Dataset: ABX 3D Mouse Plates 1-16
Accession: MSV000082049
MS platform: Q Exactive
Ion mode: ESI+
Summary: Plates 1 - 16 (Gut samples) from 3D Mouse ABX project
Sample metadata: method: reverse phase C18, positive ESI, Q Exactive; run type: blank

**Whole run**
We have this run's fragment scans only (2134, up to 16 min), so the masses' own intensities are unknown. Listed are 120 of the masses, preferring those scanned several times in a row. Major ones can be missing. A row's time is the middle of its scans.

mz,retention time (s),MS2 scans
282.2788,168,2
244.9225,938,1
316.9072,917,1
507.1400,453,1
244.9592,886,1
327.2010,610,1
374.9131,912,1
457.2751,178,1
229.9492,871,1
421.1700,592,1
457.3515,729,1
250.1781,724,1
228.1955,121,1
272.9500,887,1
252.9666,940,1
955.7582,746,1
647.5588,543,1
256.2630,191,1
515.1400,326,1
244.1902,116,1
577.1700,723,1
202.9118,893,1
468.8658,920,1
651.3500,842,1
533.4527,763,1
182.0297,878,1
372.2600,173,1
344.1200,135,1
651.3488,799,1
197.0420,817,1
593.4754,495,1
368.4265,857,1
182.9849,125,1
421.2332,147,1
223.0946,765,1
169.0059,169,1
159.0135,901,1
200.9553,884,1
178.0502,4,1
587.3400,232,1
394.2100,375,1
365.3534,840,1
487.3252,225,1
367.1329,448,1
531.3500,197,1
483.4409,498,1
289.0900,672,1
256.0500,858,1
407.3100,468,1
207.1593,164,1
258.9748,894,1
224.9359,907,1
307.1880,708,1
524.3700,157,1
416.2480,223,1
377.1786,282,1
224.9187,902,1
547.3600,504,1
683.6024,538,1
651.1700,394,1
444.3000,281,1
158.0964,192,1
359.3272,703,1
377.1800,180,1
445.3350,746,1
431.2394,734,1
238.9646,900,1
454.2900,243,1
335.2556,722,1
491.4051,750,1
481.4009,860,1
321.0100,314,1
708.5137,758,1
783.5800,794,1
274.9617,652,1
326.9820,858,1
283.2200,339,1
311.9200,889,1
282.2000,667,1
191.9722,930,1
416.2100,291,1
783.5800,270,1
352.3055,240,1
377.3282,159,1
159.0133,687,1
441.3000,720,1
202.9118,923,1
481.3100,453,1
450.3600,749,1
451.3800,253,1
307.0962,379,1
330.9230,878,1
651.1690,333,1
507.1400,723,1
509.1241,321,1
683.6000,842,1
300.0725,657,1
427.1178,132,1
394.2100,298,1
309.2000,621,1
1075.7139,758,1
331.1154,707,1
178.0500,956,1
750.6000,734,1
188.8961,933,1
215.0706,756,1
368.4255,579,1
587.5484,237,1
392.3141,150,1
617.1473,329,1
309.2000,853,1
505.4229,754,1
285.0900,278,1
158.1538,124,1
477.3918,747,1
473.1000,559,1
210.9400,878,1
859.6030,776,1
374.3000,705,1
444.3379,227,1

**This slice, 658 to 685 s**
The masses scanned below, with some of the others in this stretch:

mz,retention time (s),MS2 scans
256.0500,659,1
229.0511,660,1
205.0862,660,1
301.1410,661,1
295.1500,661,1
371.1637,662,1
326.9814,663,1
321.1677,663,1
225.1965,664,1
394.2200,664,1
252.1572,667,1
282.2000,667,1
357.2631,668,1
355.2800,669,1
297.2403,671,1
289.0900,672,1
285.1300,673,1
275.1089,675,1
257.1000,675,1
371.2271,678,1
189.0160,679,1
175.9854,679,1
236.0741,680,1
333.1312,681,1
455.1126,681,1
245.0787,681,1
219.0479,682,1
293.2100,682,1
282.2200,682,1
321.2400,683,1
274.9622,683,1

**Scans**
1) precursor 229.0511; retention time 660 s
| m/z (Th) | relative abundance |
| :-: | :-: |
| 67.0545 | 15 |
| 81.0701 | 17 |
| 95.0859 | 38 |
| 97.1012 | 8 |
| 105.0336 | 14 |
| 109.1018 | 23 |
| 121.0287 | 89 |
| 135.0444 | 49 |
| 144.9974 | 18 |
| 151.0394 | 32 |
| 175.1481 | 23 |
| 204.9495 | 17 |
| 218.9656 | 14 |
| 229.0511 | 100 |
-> Low-mass fragments fit 81.0701 C6H9+. Formula: undetermined. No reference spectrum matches.

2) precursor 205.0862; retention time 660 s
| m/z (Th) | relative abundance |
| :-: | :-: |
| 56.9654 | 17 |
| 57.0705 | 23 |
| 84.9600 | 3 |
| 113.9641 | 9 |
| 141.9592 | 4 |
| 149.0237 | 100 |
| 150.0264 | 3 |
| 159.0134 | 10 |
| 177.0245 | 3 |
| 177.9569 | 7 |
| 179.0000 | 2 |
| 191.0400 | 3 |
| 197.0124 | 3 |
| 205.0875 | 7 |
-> Ion C12H13O3+, likely [M+H]+ of C12H12O3; structure open.
Fragment ions:
  57.0705 C4H9+
  149.0237 C8H5O3+ (C4H8 lost)
  205.0875 C12H13O3+ precursor

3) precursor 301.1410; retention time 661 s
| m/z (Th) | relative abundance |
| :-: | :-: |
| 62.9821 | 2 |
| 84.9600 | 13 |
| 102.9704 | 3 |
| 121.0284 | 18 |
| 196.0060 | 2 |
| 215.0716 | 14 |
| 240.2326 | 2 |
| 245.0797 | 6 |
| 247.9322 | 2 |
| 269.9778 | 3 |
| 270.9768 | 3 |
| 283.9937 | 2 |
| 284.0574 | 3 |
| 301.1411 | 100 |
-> Tentatively Dibutyl phthalate, CCCCOC(=O)c1ccccc1C(=O)OCCCC or a related isomer (C16H22O4, [M+Na]+).

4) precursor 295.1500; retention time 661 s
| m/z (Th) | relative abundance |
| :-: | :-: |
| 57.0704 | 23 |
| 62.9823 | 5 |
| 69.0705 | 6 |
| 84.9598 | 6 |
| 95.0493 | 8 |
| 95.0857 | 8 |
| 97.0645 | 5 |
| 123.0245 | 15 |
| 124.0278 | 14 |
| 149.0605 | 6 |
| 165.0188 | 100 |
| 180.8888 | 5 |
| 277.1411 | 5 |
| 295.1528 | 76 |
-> Low-mass fragments fit 95.0857 C7H11+, 69.0705 C5H9+, 57.0704 C4H9+. Formula: undetermined. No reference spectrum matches.

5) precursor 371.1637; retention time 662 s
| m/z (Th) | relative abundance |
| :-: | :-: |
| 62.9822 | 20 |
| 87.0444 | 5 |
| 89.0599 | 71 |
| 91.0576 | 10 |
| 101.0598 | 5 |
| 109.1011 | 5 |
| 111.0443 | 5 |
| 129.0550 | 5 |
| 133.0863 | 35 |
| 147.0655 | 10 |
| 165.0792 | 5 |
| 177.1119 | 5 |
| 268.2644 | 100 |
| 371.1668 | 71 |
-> Low-mass fragments fit 109.1011 C8H13+, 89.0599 C4H9O2+. Formula: undetermined. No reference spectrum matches.

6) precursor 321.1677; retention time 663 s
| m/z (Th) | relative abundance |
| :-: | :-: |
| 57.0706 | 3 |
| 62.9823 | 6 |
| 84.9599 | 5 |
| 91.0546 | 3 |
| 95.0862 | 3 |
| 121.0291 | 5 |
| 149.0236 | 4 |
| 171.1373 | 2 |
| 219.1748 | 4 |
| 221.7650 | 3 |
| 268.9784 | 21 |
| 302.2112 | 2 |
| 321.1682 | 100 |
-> Low-mass fragments fit 95.0862 C7H11+, 91.0546 C7H7+, 57.0706 C4H9+. Formula: undetermined. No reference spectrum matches.

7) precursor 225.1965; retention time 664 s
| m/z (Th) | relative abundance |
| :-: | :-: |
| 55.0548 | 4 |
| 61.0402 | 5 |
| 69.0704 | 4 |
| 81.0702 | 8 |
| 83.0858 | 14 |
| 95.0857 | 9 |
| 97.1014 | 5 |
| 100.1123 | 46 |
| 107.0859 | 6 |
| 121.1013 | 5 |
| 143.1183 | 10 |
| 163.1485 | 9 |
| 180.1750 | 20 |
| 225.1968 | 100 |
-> Tentatively Dicyclohexylurea, O=C(NC1CCCCC1)NC1CCCCC1 or a related isomer (C13H24N2O, [M+H]+).
Fragment ions:
  55.0548 C4H7+
  69.0704 C5H9+
  81.0702 C6H9+
  83.0858 C6H11+
  95.0857 C7H11+
  97.1014 C7H13+
  100.1123 C6H14N+
  107.0859 C8H11+
  121.1013 C9H13+
  143.1183 C7H15N2O+ (C6H10 lost)
  163.1485 C12H19+ (CH6N2O lost)
  180.1750 C12H22N+ (CH3NO lost)
  225.1968 C13H25N2O+ precursor
Candidates for C13H24N2O [M+H]+, with the chance of each:
  Dicyclohexylurea, O=C(NC1CCCCC1)NC1CCCCC1: 0.37
  none of these: 0.63

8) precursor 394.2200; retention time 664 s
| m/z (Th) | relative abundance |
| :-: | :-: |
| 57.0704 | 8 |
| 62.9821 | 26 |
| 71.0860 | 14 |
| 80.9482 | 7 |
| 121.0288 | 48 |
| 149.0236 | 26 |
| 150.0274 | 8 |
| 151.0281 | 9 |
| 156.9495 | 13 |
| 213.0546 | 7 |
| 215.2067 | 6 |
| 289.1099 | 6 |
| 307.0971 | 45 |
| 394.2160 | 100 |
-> Low-mass fragments fit 71.0860 C5H11+, 57.0704 C4H9+. Formula: undetermined. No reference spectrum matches.

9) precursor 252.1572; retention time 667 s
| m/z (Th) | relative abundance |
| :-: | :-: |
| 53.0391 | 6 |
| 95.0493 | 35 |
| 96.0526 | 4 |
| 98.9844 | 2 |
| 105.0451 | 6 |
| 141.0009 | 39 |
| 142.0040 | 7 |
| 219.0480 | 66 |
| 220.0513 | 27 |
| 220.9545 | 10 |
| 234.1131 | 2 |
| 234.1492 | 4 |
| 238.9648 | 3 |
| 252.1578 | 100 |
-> Low-mass fragments fit 53.0391 C4H5+. Formula: undetermined. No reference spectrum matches.

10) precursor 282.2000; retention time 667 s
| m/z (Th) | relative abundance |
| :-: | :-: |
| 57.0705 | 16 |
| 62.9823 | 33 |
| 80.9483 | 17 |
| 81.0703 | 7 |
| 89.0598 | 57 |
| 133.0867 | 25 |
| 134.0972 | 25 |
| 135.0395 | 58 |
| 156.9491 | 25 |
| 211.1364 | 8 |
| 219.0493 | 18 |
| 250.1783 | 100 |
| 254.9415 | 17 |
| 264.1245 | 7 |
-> Low-mass fragments fit 134.0972 C9H12N+, 81.0703 C6H9+, 57.0705 C4H9+. Formula: undetermined. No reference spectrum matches.

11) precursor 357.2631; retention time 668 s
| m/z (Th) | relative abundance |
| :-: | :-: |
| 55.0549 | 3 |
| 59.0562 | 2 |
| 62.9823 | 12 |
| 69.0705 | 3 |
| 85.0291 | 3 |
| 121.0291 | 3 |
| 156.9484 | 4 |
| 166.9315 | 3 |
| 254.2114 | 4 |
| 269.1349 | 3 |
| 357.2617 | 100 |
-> Low-mass fragments fit 85.0291 C4H5O2+, 69.0705 C5H9+, 55.0549 C4H7+. Formula: undetermined. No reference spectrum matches.

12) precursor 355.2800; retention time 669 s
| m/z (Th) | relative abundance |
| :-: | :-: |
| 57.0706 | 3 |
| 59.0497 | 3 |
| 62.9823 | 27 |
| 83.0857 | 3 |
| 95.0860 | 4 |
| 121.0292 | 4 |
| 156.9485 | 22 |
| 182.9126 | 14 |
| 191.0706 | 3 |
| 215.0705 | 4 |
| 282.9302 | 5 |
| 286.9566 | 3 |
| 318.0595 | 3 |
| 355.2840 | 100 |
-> Low-mass fragments fit 95.0860 C7H11+, 83.0857 C6H11+, 59.0497 C3H7O+, 57.0706 C4H9+. Formula: undetermined. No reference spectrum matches.

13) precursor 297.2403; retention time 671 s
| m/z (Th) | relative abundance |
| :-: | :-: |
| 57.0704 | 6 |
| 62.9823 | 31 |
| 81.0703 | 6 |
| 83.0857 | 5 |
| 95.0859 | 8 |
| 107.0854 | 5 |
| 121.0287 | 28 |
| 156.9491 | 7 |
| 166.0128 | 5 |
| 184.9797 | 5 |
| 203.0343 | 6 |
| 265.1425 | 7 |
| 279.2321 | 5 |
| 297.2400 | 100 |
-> Low-mass fragments fit 95.0859 C7H11+, 83.0857 C6H11+, 81.0703 C6H9+, 57.0704 C4H9+. Formula: undetermined. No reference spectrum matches.

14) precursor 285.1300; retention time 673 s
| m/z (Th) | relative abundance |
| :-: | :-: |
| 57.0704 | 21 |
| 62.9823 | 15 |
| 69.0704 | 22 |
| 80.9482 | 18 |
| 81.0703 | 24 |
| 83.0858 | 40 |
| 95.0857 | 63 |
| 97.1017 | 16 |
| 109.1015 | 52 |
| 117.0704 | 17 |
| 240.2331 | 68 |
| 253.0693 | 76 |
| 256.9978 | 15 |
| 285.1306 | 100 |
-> Low-mass fragments fit 117.0704 C9H9+, 109.1015 C8H13+, 97.1017 C7H13+, 95.0857 C7H11+, 83.0858 C6H11+, 81.0703 C6H9+, 69.0704 C5H9+, 57.0704 C4H9+. Formula: undetermined. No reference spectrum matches.

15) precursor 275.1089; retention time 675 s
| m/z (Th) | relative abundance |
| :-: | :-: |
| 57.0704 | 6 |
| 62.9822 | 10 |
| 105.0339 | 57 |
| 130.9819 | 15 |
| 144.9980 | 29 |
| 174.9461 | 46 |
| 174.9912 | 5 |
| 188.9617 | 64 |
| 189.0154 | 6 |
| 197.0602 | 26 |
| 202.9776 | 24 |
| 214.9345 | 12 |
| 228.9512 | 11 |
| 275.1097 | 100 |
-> Low-mass fragments fit 57.0704 C4H9+. Formula: undetermined. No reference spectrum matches.

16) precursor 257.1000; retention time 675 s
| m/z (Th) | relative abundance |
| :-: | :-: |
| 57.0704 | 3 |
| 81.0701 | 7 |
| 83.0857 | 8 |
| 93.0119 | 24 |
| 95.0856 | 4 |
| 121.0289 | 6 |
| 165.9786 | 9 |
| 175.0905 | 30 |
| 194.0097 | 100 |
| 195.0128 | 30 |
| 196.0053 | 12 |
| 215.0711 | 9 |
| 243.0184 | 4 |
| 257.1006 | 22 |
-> Low-mass fragments fit 83.0857 C6H11+, 81.0701 C6H9+. Formula: undetermined. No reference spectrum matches.

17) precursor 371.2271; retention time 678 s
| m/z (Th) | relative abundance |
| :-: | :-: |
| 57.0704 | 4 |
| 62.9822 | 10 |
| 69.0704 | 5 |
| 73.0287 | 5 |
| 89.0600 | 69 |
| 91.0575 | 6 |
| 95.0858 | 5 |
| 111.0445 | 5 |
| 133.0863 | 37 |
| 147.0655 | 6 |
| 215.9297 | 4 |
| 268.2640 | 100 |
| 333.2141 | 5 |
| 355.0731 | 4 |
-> Best ion formula, uncertain: C16H35O9+.
Fragment ions:
  57.0704 C4H9+
  69.0704 C5H9+
  73.0287 C3H5O2+
  89.0600 C4H9O2+
  95.0858 C7H11+
  111.0445 C6H7O2+
  133.0863 C6H13O3+
  147.0655 C6H11O4+

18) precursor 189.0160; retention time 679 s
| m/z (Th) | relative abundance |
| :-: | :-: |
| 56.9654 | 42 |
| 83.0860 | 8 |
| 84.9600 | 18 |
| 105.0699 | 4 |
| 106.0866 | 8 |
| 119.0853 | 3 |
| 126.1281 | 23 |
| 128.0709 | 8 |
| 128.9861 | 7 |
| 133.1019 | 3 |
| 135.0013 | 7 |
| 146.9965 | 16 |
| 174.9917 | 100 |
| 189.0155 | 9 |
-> Best ion formula, uncertain: C8H6NaO4+. Possibly formed in the source. Some main peaks are unassigned, so the spectrum may be mixed.

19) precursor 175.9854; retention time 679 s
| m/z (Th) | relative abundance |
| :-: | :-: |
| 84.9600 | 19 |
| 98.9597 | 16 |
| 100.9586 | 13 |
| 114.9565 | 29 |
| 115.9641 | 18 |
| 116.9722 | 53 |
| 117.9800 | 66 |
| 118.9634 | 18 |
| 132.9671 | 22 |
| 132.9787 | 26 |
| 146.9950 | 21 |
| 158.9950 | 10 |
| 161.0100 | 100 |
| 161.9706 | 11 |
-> Reads as inorganic or metal-containing ion.

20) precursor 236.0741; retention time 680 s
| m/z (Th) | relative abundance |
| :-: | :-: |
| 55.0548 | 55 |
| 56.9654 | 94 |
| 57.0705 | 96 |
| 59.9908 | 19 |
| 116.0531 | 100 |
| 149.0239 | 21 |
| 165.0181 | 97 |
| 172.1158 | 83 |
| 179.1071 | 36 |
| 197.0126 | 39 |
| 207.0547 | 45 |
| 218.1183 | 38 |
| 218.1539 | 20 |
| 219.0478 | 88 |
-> Ion C12H14NO2S+, likely [M+H]+ of C12H13NO2S; structure open.

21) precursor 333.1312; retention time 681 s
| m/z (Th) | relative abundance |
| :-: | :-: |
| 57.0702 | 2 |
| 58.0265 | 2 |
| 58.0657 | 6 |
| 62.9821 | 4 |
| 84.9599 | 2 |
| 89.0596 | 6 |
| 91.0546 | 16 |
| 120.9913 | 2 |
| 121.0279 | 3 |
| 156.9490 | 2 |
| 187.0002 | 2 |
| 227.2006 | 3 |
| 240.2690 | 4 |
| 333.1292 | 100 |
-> Low-mass fragments fit 91.0546 C7H7+, 89.0596 C4H9O2+, 58.0657 C3H8N+, 57.0702 C4H9+. Formula: undetermined. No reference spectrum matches.

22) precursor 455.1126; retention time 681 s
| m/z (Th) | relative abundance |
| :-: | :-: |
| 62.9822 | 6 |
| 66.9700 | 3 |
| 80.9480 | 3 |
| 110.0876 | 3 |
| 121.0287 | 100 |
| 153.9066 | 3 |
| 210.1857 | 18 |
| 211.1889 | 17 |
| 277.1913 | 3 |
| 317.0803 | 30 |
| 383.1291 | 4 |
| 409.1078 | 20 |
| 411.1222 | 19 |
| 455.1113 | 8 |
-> Best ion formula, uncertain: C27H19O7+.
Fragment ions:
  317.0803 C20H13O4+
  409.1078 C26H17O5+ (CH2O2 lost)
  411.1222 C26H19O5+ (CO2 lost)
  455.1113 C27H19O7+ precursor

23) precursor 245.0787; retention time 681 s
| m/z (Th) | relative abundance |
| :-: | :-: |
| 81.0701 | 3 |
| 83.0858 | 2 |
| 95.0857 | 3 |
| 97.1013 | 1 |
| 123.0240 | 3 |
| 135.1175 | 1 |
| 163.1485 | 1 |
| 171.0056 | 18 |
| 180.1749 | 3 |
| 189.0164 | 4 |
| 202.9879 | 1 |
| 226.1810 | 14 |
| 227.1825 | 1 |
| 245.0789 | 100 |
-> Tentatively Monobutyl phthalate, CCCCOC(=O)c1ccccc1C(=O)O or a related isomer (C12H14O4, [M+Na]+).
Fragment ions:
  81.0701 C6H9+
  83.0858 C6H11+
  95.0857 C7H11+
  189.0164 C8H6NaO4+ (C4H8 lost)
  245.0789 C12H14NaO4+ precursor
Candidates for C12H14O4 [M+Na]+, with the chance of each:
  Monobutyl phthalate, CCCCOC(=O)c1ccccc1C(=O)O: 0.12
  none of these: 0.88

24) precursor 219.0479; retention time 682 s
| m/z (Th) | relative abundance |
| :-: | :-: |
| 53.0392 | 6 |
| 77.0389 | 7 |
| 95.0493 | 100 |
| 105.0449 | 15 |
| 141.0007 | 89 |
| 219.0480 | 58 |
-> [M+H]+ of C12H10O2S, probably Diphenylsulfone, O=S(=O)(c1ccccc1)c1ccccc1.
Fragment ions:
  53.0392 C4H5+
  77.0389 C6H5+ phenyl
  95.0493 C6H7O+
  141.0007 C6H5O2S+ from *S(=O)(=O)c1ccccc1
  219.0480 C12H11O2S+ precursor
Candidates for C12H10O2S [M+H]+, with the chance of each:
  Diphenylsulfone, O=S(=O)(c1ccccc1)c1ccccc1: 0.90
  none of these: 0.10

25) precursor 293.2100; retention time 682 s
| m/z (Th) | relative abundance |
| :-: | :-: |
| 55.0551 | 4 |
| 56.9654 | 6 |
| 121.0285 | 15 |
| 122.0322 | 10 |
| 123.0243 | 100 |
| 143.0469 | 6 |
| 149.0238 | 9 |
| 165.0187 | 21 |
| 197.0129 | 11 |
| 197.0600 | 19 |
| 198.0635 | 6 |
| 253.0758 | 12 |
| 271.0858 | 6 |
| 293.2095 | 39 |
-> Best ion formula, uncertain: C18H29O3+. The call may need more than this one scan.

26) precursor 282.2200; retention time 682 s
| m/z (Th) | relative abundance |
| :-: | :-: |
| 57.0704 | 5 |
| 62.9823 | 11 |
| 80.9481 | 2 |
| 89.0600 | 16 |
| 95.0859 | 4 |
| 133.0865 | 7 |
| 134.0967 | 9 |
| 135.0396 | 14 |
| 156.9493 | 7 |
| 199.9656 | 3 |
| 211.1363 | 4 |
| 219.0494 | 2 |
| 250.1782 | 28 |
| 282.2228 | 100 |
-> Low-mass fragments fit 134.0967 C9H12N+, 95.0859 C7H11+, 57.0704 C4H9+. Formula: undetermined. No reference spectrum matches.

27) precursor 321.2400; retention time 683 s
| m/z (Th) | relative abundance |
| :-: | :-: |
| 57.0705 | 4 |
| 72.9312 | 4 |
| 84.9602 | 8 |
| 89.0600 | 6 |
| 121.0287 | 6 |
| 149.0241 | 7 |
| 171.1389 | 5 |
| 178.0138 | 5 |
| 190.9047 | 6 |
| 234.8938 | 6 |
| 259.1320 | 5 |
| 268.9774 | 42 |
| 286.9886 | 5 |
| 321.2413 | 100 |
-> Low-mass fragments fit 171.1389 C10H19O2+, 89.0600 C4H9O2+, 57.0705 C4H9+. Formula: undetermined. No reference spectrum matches.

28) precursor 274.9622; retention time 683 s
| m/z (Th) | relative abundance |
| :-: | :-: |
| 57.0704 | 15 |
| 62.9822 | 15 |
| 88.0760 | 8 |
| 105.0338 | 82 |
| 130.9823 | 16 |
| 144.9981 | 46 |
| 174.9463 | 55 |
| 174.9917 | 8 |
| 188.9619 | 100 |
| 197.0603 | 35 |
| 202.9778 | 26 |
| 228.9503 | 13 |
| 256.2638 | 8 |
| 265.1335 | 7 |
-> Neutral losses: C3H2O3 to 188.9619. Low-mass fragments fit 57.0704 C4H9+. Formula: undetermined. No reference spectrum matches.

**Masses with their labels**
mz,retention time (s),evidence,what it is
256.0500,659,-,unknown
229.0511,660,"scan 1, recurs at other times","unknown (perhaps background, or a peak's tail)"
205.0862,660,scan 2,probably C12H12O3 [M+H]+
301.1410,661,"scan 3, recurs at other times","tentatively Dibutyl phthalate or an isomer, C16H22O4 [M+Na]+, usually a lab contaminant (perhaps background, or a peak's tail)"
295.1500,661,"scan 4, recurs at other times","unknown (perhaps background, or a peak's tail)"
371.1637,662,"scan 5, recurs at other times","unknown (perhaps background, or a peak's tail)"
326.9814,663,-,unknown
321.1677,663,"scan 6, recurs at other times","unknown (perhaps background, or a peak's tail)"
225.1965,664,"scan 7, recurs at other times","tentatively Dicyclohexylurea or an isomer, C13H24N2O [M+H]+, usually a lab contaminant (perhaps background, or a peak's tail)"
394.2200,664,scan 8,unknown
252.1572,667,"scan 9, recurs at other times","unknown (perhaps background, or a peak's tail)"
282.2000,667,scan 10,unknown
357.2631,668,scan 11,unknown
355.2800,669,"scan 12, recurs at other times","unknown (perhaps background, or a peak's tail)"
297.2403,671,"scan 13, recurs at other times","unknown (perhaps background, or a peak's tail)"
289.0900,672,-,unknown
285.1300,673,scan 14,unknown
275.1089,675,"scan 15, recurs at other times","unknown (perhaps background, or a peak's tail)"
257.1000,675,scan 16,unknown
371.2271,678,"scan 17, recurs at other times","tentatively C16H35O9+ (perhaps background, or a peak's tail)"
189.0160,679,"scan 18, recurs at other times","tentatively C8H6NaO4+ (the spectrum may be mixed) (perhaps background, or a peak's tail)"
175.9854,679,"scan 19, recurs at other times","probably an inorganic or metal-containing ion (perhaps background, or a peak's tail)"
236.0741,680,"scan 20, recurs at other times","probably C12H13NO2S [M+H]+ (perhaps background, or a peak's tail)"
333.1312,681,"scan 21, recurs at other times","unknown (perhaps background, or a peak's tail)"
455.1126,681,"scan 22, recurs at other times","tentatively C27H19O7+ (perhaps background, or a peak's tail)"
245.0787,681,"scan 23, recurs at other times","tentatively Monobutyl phthalate or an isomer, C12H14O4 [M+Na]+, usually a lab contaminant (perhaps background, or a peak's tail)"
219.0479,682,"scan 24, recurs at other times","likely Diphenylsulfone, C12H10O2S [M+H]+, usually a lab contaminant (perhaps background, or a peak's tail)"
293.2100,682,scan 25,tentatively C18H29O3+
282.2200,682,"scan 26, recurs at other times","unknown (perhaps background, or a peak's tail)"
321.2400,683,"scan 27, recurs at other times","unknown (perhaps background, or a peak's tail)"
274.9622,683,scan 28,unknown